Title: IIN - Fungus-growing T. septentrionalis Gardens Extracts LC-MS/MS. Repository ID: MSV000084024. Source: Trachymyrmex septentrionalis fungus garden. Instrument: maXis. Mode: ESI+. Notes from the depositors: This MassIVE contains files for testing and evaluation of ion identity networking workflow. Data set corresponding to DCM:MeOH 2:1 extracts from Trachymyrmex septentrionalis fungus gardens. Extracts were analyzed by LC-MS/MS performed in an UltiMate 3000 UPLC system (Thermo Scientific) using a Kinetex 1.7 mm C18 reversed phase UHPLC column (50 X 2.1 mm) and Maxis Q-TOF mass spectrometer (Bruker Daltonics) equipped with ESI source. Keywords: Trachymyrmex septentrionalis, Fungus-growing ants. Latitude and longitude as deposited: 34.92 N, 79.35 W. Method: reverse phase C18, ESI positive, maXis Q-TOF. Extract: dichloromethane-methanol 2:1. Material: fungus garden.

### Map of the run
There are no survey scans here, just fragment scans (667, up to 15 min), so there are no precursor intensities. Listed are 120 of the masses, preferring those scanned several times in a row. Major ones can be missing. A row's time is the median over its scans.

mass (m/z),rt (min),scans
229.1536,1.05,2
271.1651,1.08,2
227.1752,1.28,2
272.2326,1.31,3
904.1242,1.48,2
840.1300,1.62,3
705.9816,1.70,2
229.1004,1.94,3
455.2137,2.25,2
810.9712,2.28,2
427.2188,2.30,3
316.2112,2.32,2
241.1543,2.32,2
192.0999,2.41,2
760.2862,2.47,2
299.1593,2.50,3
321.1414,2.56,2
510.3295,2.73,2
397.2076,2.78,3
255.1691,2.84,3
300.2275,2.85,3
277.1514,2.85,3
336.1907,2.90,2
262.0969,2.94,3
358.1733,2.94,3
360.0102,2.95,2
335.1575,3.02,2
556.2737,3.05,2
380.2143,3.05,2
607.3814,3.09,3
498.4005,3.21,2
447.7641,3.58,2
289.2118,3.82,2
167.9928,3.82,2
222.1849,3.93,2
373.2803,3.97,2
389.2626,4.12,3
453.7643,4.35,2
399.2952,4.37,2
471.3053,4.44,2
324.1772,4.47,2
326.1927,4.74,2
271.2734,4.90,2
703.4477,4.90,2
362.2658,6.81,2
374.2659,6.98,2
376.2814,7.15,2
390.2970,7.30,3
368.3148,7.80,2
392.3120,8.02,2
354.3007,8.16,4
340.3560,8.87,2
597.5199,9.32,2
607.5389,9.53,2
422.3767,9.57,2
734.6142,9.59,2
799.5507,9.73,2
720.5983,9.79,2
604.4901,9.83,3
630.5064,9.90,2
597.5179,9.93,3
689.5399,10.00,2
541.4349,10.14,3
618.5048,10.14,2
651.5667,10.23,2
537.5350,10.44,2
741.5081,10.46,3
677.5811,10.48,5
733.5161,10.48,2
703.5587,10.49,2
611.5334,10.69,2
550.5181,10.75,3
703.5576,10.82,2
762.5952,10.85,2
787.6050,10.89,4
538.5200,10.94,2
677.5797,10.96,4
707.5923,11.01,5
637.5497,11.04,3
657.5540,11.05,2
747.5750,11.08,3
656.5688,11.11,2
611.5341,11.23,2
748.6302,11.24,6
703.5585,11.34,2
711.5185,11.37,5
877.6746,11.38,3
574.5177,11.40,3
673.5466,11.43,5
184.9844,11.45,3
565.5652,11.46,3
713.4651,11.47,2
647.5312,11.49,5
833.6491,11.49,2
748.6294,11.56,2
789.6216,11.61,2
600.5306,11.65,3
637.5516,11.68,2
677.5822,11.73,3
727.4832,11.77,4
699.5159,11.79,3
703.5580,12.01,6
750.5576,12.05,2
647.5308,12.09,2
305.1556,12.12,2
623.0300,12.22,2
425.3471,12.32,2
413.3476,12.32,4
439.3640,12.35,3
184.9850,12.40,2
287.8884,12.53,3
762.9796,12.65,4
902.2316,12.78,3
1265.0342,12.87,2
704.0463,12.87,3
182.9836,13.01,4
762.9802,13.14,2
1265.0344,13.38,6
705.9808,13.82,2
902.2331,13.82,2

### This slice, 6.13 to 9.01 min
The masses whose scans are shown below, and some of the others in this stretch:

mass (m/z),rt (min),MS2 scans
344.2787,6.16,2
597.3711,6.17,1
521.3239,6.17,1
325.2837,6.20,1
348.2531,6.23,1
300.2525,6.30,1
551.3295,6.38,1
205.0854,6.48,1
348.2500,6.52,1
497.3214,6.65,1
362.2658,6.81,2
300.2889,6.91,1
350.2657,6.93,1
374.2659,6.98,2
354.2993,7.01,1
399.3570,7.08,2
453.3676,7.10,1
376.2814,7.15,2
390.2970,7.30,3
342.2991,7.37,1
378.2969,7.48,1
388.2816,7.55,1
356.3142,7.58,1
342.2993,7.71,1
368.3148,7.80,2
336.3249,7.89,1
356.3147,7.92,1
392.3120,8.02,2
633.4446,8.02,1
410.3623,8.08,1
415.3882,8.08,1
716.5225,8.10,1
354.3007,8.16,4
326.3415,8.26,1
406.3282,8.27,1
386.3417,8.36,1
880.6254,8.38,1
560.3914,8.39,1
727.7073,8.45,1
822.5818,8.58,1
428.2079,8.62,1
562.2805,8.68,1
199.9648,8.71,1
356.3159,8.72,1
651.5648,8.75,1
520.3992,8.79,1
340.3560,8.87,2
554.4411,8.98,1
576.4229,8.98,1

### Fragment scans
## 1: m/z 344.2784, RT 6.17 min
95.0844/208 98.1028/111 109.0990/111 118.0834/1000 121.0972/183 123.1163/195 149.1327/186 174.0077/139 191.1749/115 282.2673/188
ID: The ion is C19H38NO4+. Some main peaks are unassigned, so the spectrum may be mixed.

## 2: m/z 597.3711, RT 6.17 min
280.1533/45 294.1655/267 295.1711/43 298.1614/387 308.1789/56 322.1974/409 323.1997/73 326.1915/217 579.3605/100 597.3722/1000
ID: Ranked ion formulas (unconfirmed): C31H53N2O9+, score 0.15. Neutral losses: H2O to 579.3605.

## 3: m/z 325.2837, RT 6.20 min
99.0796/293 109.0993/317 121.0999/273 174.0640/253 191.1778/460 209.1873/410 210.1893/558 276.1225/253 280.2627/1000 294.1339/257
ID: Tentative composition C19H37N2O2+. Some main peaks are unassigned, so the spectrum may be mixed.

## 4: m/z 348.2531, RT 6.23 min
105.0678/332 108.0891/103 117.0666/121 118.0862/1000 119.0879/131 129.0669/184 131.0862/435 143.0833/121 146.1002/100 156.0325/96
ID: The ion is C21H34NO3+.
Peaks:
118.0862 = C5H12NO2+
131.0862 = C10H11+

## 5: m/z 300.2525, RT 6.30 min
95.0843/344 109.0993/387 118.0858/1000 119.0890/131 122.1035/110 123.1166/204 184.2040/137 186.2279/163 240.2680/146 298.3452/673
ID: Tentative composition C17H34NO3+. The call may need more than this one scan.

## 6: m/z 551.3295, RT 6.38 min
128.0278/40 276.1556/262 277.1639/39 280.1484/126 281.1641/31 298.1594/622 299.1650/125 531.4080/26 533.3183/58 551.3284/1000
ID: Ion C27H48N2NaO8+, likely [M+Na]+ of C27H48N2O8; structure open.
Peaks:
276.1556 = C14H23NNaO3+
277.1639 = C13H25O6+
298.1594 = C22H20N+
533.3183 = C27H46N2NaO7+ loss of H2O
551.3284 = C27H48N2NaO8+ precursor
Possible structures for C27H48N2O8 [M+Na]+ (probability):
serratamolide D, CCCCCCCCC1CC(O)=NC(CO)C(=O)OC(CCCCCCC)CC(O)=NC(CO)C(=O)O1 (0.43)
not listed (0.57)

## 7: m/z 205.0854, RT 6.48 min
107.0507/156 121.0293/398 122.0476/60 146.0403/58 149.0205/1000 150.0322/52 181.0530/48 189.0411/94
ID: The ion is C12H13O3+. Some main peaks are unassigned, so the spectrum may be mixed.

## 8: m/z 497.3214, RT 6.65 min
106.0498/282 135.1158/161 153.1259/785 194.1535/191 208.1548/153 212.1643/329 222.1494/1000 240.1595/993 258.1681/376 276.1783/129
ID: Tentative composition C26H45N2O7+.
Peaks:
106.0498 = C3H8NO3+
135.1158 = C10H15+
194.1535 = C12H20NO+
208.1548 = C9H22NO4+
212.1643 = C12H22NO2+
222.1494 = C13H20NO2+
240.1595 = C13H22NO3+
258.1681 = C13H24NO4+
276.1783 = C13H26NO5+
Possible structures for C26H46N2O8 [M+H-H2O]+ (probability):
Serratamolide-A, CCCCCCCC1CC(=O)NC(CO)C(=O)OC(CCCCCCC)CC(=O)NC(CO)C(=O)O1 (0.15)
not listed (0.85)

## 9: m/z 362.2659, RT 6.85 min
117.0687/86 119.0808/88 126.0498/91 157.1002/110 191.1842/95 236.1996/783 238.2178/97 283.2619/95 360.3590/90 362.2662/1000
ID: Ranked ion formulas (unconfirmed): C22H36NO3+, score 0.20. Low-mass fragments fit 119.0808 C4H11N2O2+.

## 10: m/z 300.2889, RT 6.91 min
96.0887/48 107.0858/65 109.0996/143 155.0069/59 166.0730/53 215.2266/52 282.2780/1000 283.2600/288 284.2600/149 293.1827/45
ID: Ion C18H38NO2+, likely [M+H]+ of C18H37NO2; structure open. A better scan would help confirm this.
Peaks:
107.0858 = C8H11+
282.2780 = C18H36NO+ loss of H2O
284.2600 = C17H34NO2+ loss of CH4

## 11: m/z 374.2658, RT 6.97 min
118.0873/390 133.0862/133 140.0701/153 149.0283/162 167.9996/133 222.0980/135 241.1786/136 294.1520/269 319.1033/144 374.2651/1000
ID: Low-mass fragments fit 118.0873 C5H12NO2+.

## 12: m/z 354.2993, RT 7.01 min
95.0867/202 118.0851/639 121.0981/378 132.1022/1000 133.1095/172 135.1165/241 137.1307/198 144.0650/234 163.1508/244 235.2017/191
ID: The ion is C21H40NO3+.
Peaks:
95.0867 = C7H11+
118.0851 = C5H12NO2+
132.1022 = C6H14NO2+
135.1165 = C10H15+
144.0650 = C6H10NO3+

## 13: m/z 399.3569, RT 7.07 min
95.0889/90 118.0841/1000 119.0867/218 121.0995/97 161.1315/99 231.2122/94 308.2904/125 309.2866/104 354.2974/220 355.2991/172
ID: Tentative composition C23H47N2O3+. Some main peaks are unassigned, so the spectrum may be mixed.

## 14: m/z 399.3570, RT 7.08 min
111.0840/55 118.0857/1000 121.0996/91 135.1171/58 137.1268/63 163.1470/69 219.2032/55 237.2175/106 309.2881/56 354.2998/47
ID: Tentative composition C23H47N2O3+. A better scan would help confirm this.
Peaks:
118.0857 = C5H12NO2+
135.1171 = C10H15+
163.1470 = C12H19+
309.2881 = C19H37N2O+ loss of C4H10O2
354.2998 = C21H40NO3+ loss of C2H7N

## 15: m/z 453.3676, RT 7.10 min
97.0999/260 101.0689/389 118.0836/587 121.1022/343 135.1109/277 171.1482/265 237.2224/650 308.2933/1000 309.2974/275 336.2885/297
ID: Tentative composition C26H49N2O4+.
Peaks:
97.0999 = C7H13+
121.1022 = C9H13+
171.1482 = C9H19N2O+
237.2224 = C16H29O+
308.2933 = C20H38NO+ loss of C6H11NO3
336.2885 = C21H38NO2+ loss of C5H11NO2

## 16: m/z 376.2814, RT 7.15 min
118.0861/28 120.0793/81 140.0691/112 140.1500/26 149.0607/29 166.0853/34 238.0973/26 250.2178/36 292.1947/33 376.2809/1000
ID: Ranked ion formulas (unconfirmed): C23H38NO3+, score 0.18. Low-mass fragments fit 118.0861 C5H12NO2+.

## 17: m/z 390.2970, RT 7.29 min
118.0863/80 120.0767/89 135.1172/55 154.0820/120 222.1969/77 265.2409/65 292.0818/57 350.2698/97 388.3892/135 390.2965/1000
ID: Low-mass fragments fit 135.1172 C10H15+, 118.0863 C5H12NO2+.

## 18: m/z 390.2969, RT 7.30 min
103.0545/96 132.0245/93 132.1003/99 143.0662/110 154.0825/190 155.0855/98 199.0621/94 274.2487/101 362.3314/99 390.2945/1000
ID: Low-mass fragments fit 155.0855 C12H11+, 103.0545 C8H7+.

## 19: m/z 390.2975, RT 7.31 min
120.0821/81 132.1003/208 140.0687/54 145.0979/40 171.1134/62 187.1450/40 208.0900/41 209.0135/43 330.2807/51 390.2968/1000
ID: No annotation.

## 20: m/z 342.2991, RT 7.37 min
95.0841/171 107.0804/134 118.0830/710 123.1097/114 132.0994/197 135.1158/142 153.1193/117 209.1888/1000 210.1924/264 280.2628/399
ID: Tentative composition C20H40NO3+. Some main peaks are unassigned, so the spectrum may be mixed.

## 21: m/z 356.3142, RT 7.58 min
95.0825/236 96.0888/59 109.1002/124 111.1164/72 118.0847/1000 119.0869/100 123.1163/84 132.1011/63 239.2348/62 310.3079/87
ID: The ion is C21H42NO3+. Some main peaks are unassigned, so the spectrum may be mixed.

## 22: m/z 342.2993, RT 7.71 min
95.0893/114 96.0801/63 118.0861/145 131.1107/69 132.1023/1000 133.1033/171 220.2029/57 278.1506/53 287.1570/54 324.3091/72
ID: Ion C20H40NO3+, likely [M+H]+ of C20H39NO3; structure open.
Peaks:
96.0801 = C6H10N+
118.0861 = C5H12NO2+
132.1023 = C6H14NO2+

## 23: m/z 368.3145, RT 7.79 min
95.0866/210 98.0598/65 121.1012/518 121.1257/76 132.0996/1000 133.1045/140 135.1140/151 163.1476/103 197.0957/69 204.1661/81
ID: The ion is C22H42NO3+. Some main peaks are unassigned, so the spectrum may be mixed.

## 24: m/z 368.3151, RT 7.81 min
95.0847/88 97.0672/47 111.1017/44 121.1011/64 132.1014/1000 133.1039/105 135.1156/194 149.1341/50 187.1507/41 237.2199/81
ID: Ion C22H42NO3+, likely [M+H]+ of C22H41NO3; structure open. Class: Carboxylic acids and derivatives.
Peaks:
95.0847 = C7H11+
121.1011 = C9H13+
132.1014 = C6H14NO2+
135.1156 = C10H15+
237.2199 = C16H29O+ loss of C6H13NO2

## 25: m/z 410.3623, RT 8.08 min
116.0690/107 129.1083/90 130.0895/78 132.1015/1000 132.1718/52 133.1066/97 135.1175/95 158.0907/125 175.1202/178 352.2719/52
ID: Ion C25H48NO3+, likely [M+H]+ of C25H47NO3; structure open.
Peaks:
132.1015 = C6H14NO2+
135.1175 = C10H15+

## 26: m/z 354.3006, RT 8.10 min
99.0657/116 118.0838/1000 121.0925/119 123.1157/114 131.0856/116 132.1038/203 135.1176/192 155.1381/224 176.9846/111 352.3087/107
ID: The ion is C21H40NO3+. Some main peaks are unassigned, so the spectrum may be mixed.

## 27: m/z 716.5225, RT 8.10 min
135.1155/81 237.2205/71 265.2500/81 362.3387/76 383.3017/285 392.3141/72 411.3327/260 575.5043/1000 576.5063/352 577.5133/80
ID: Lipid: PE 34:2 (C39H74NO8P, [M+H]+).
Peaks:
135.1155 = C10H15+
237.2205 = C16H29O+
362.3387 = C24H44NO+
392.3141 = C24H42NO3+
575.5043 = C37H67O4+ loss of C2H8NO4P

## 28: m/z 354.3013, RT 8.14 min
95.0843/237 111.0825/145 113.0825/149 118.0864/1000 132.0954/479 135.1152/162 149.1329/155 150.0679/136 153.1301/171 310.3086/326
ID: The ion is C21H40NO3+. Class: Carboxylic acids and derivatives.
Peaks:
95.0843 = C7H11+
118.0864 = C5H12NO2+
149.1329 = C11H17+
310.3086 = C20H40NO+ loss of CO2

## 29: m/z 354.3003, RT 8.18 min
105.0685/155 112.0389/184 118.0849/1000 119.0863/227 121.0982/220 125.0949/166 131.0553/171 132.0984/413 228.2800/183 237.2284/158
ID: Tentative composition C21H40NO3+.

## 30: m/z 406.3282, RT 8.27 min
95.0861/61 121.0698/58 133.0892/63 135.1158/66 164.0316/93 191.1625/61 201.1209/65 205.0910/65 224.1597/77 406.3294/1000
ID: Low-mass fragments fit 95.0861 C7H11+.

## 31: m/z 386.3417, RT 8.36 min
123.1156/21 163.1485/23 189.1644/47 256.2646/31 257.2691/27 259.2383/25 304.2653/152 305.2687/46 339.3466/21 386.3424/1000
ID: Tentative composition C26H44NO+.
Peaks:
123.1156 = C9H15+
163.1485 = C12H19+
189.1644 = C14H21+ loss of C12H23NO
256.2646 = C16H34NO+ loss of C10H10
304.2653 = C20H34NO+ loss of C6H10
386.3424 = C26H44NO+ precursor
Possible structures for C26H43NO [M+H]+ (probability):
C=C1CCC2C(CC)(CCC3C(C)(C(=O)NC4CCCCC4)CCCC23C)C1 (0.20)
C=CC1(C)CCC2C(CCC3C(C)(C(=O)NC4CCCCC4)CCCC23C)C1 (0.13)
C=C1CC23CCC4C(C)(C(=O)NCCCCCC)CCCC4(C)C2CCC1C3 (0.03)
CC1CCC2C(CCC3C2CCC2(C)C(C(=O)NC4CCCCC4)CCC32)C1 (0.03)
not listed (0.61)

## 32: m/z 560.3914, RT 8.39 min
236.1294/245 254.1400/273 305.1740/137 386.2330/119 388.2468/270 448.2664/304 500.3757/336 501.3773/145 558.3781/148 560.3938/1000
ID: Ion C31H55NNaO6+, likely [M+Na]+ of C31H55NO6; structure open.
Peaks:
236.1294 = C13H18NO3+
254.1400 = C13H20NO4+
386.2330 = C21H33NNaO4+ loss of C10H22O2
388.2468 = C21H35NNaO4+ loss of C10H20O2
448.2664 = C23H39NNaO6+ loss of C8H16
500.3757 = C31H50NO4+
560.3938 = C31H55NNaO6+ precursor

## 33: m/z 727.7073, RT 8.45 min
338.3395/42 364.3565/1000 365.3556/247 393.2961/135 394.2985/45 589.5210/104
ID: Tentative composition C48H91N2O2+. This ion alone may not settle the call.
Peaks:
338.3395 = C22H44NO+
364.3565 = C24H46NO+

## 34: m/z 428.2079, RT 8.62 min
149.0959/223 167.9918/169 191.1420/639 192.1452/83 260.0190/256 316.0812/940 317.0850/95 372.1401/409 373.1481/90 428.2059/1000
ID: Ion C25H34NOS2+, likely [M+H]+ of C25H33NOS2; structure open. Class: Benzothiazoles.
Peaks:
149.0959 = C10H13O+
191.1420 = C13H19O+
260.0190 = C13H10NOS2+ loss of C12H24
316.0812 = C17H18NOS2+ loss of C8H16
428.2059 = C25H34NOS2+ precursor

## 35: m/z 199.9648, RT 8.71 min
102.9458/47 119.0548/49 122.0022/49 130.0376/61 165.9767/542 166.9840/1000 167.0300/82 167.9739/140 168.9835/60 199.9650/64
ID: Tentative composition C7H6NS3+. A better scan would help confirm this. Some main peaks are unassigned, so the spectrum may be mixed.

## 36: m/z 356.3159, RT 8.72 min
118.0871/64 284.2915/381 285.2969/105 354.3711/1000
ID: Tentative composition C21H42NO3+. Some main peaks are unassigned, so the spectrum may be mixed.

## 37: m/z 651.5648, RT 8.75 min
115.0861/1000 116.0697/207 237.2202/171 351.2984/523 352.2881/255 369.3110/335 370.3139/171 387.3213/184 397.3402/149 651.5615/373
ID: Ion C39H75N2O5+, likely [M+H]+ of C39H74N2O5; structure open. Class: Carboxylic acids and derivatives.
Peaks:
115.0861 = C5H11N2O+
116.0697 = C5H10NO2+
237.2202 = C16H29O+
351.2984 = C21H39N2O2+
369.3110 = C21H41N2O3+
387.3213 = C21H43N2O4+
397.3402 = C23H45N2O3+
651.5615 = C39H75N2O5+ precursor
Possible structures for C39H74N2O5 [M+H]+ (probability):
CCCCCCCCC=CCCCCCCCC(=O)OC(CCCCCCCCCCCCC)CC(=O)NC(CCCN)C(=O)O (in silico) (0.09)
CCCCCCCCC=CCCCCCCCC(=O)OC(CCCCCCCC)CCCCCCC(=O)NC(CCCN)C(=O)O (0.07)
not listed (0.84)

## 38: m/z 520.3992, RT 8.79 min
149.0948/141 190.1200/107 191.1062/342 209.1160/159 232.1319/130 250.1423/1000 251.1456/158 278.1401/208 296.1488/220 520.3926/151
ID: Ranked ion formulas (unconfirmed): C31H54NO5+, score 0.77. Under C31H54NO5+: assigned ions: 296.1488 C15H22NO5+, 278.1401 C15H20NO4+, 250.1423 C14H20NO3+, 232.1319 C14H18NO2+, 209.1160 C12H17O3+, 191.1062 C12H15O2+, 149.0948 C10H13O+.

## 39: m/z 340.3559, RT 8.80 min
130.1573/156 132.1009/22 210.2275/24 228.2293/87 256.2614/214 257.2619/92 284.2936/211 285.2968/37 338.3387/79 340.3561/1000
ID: Tentative composition C22H46NO+.

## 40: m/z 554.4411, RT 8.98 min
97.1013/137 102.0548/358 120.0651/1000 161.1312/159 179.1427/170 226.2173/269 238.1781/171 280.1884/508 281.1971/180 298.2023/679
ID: Tentative composition C32H60NO6+.
Peaks:
97.1013 = C7H13+
102.0548 = C4H8NO2+
120.0651 = C4H10NO3+
161.1312 = C12H17+
179.1427 = C12H19O+
226.2173 = C14H28NO+
238.1781 = C14H24NO2+
281.1971 = C13H29O6+
298.2023 = C16H28NO4+

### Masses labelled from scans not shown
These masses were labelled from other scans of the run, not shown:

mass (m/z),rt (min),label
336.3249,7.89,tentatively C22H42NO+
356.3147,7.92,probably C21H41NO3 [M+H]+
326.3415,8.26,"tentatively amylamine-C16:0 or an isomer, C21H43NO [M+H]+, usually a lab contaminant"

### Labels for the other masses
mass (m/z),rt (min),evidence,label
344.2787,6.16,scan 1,probably C19H38NO4+ (the spectrum may be mixed)
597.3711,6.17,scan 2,unknown
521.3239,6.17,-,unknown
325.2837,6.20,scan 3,tentatively C19H37N2O2+ (the spectrum may be mixed)
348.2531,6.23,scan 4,C21H34NO3+
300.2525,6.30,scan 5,tentatively C17H34NO3+
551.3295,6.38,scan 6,probably C27H48N2O8 [M+Na]+
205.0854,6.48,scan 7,probably C12H13O3+ (the spectrum may be mixed)
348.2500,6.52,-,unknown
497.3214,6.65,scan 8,tentatively C26H45N2O7+
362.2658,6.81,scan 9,unknown
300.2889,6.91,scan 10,probably C18H37NO2 [M+H]+
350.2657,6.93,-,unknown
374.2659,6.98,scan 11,unknown
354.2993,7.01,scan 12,C21H40NO3+
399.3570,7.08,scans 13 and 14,tentatively C23H47N2O3+ (the spectrum may be mixed)
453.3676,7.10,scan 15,tentatively C26H49N2O4+
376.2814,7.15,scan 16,unknown
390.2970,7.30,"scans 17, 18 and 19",unknown
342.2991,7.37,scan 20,tentatively C20H40NO3+ (the spectrum may be mixed)
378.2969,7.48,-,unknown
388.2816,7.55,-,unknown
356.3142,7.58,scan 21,probably C21H42NO3+ (the spectrum may be mixed)
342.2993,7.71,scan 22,probably C20H39NO3 [M+H]+
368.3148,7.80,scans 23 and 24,probably C22H41NO3 [M+H]+
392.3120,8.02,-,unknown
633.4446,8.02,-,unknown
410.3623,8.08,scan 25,probably C25H47NO3 [M+H]+
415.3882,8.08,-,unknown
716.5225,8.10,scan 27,"PE 34:2, C39H74NO8P [M+H]+"
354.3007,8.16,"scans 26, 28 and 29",probably C21H40NO3+ (the spectrum may be mixed)
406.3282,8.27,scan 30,unknown
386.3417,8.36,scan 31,tentatively C26H44NO+
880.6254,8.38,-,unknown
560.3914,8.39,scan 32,probably C31H55NO6 [M+Na]+
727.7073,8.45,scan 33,tentatively C48H91N2O2+
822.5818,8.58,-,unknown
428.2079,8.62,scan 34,probably C25H33NOS2 [M+H]+
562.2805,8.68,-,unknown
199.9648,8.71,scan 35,tentatively C7H6NS3+ (the spectrum may be mixed)
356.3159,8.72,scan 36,tentatively C21H42NO3+ (the spectrum may be mixed)
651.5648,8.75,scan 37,probably C39H74N2O5 [M+H]+
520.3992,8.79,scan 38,unknown
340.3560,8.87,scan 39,tentatively C22H46NO+
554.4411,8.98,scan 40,tentatively C32H60NO6+
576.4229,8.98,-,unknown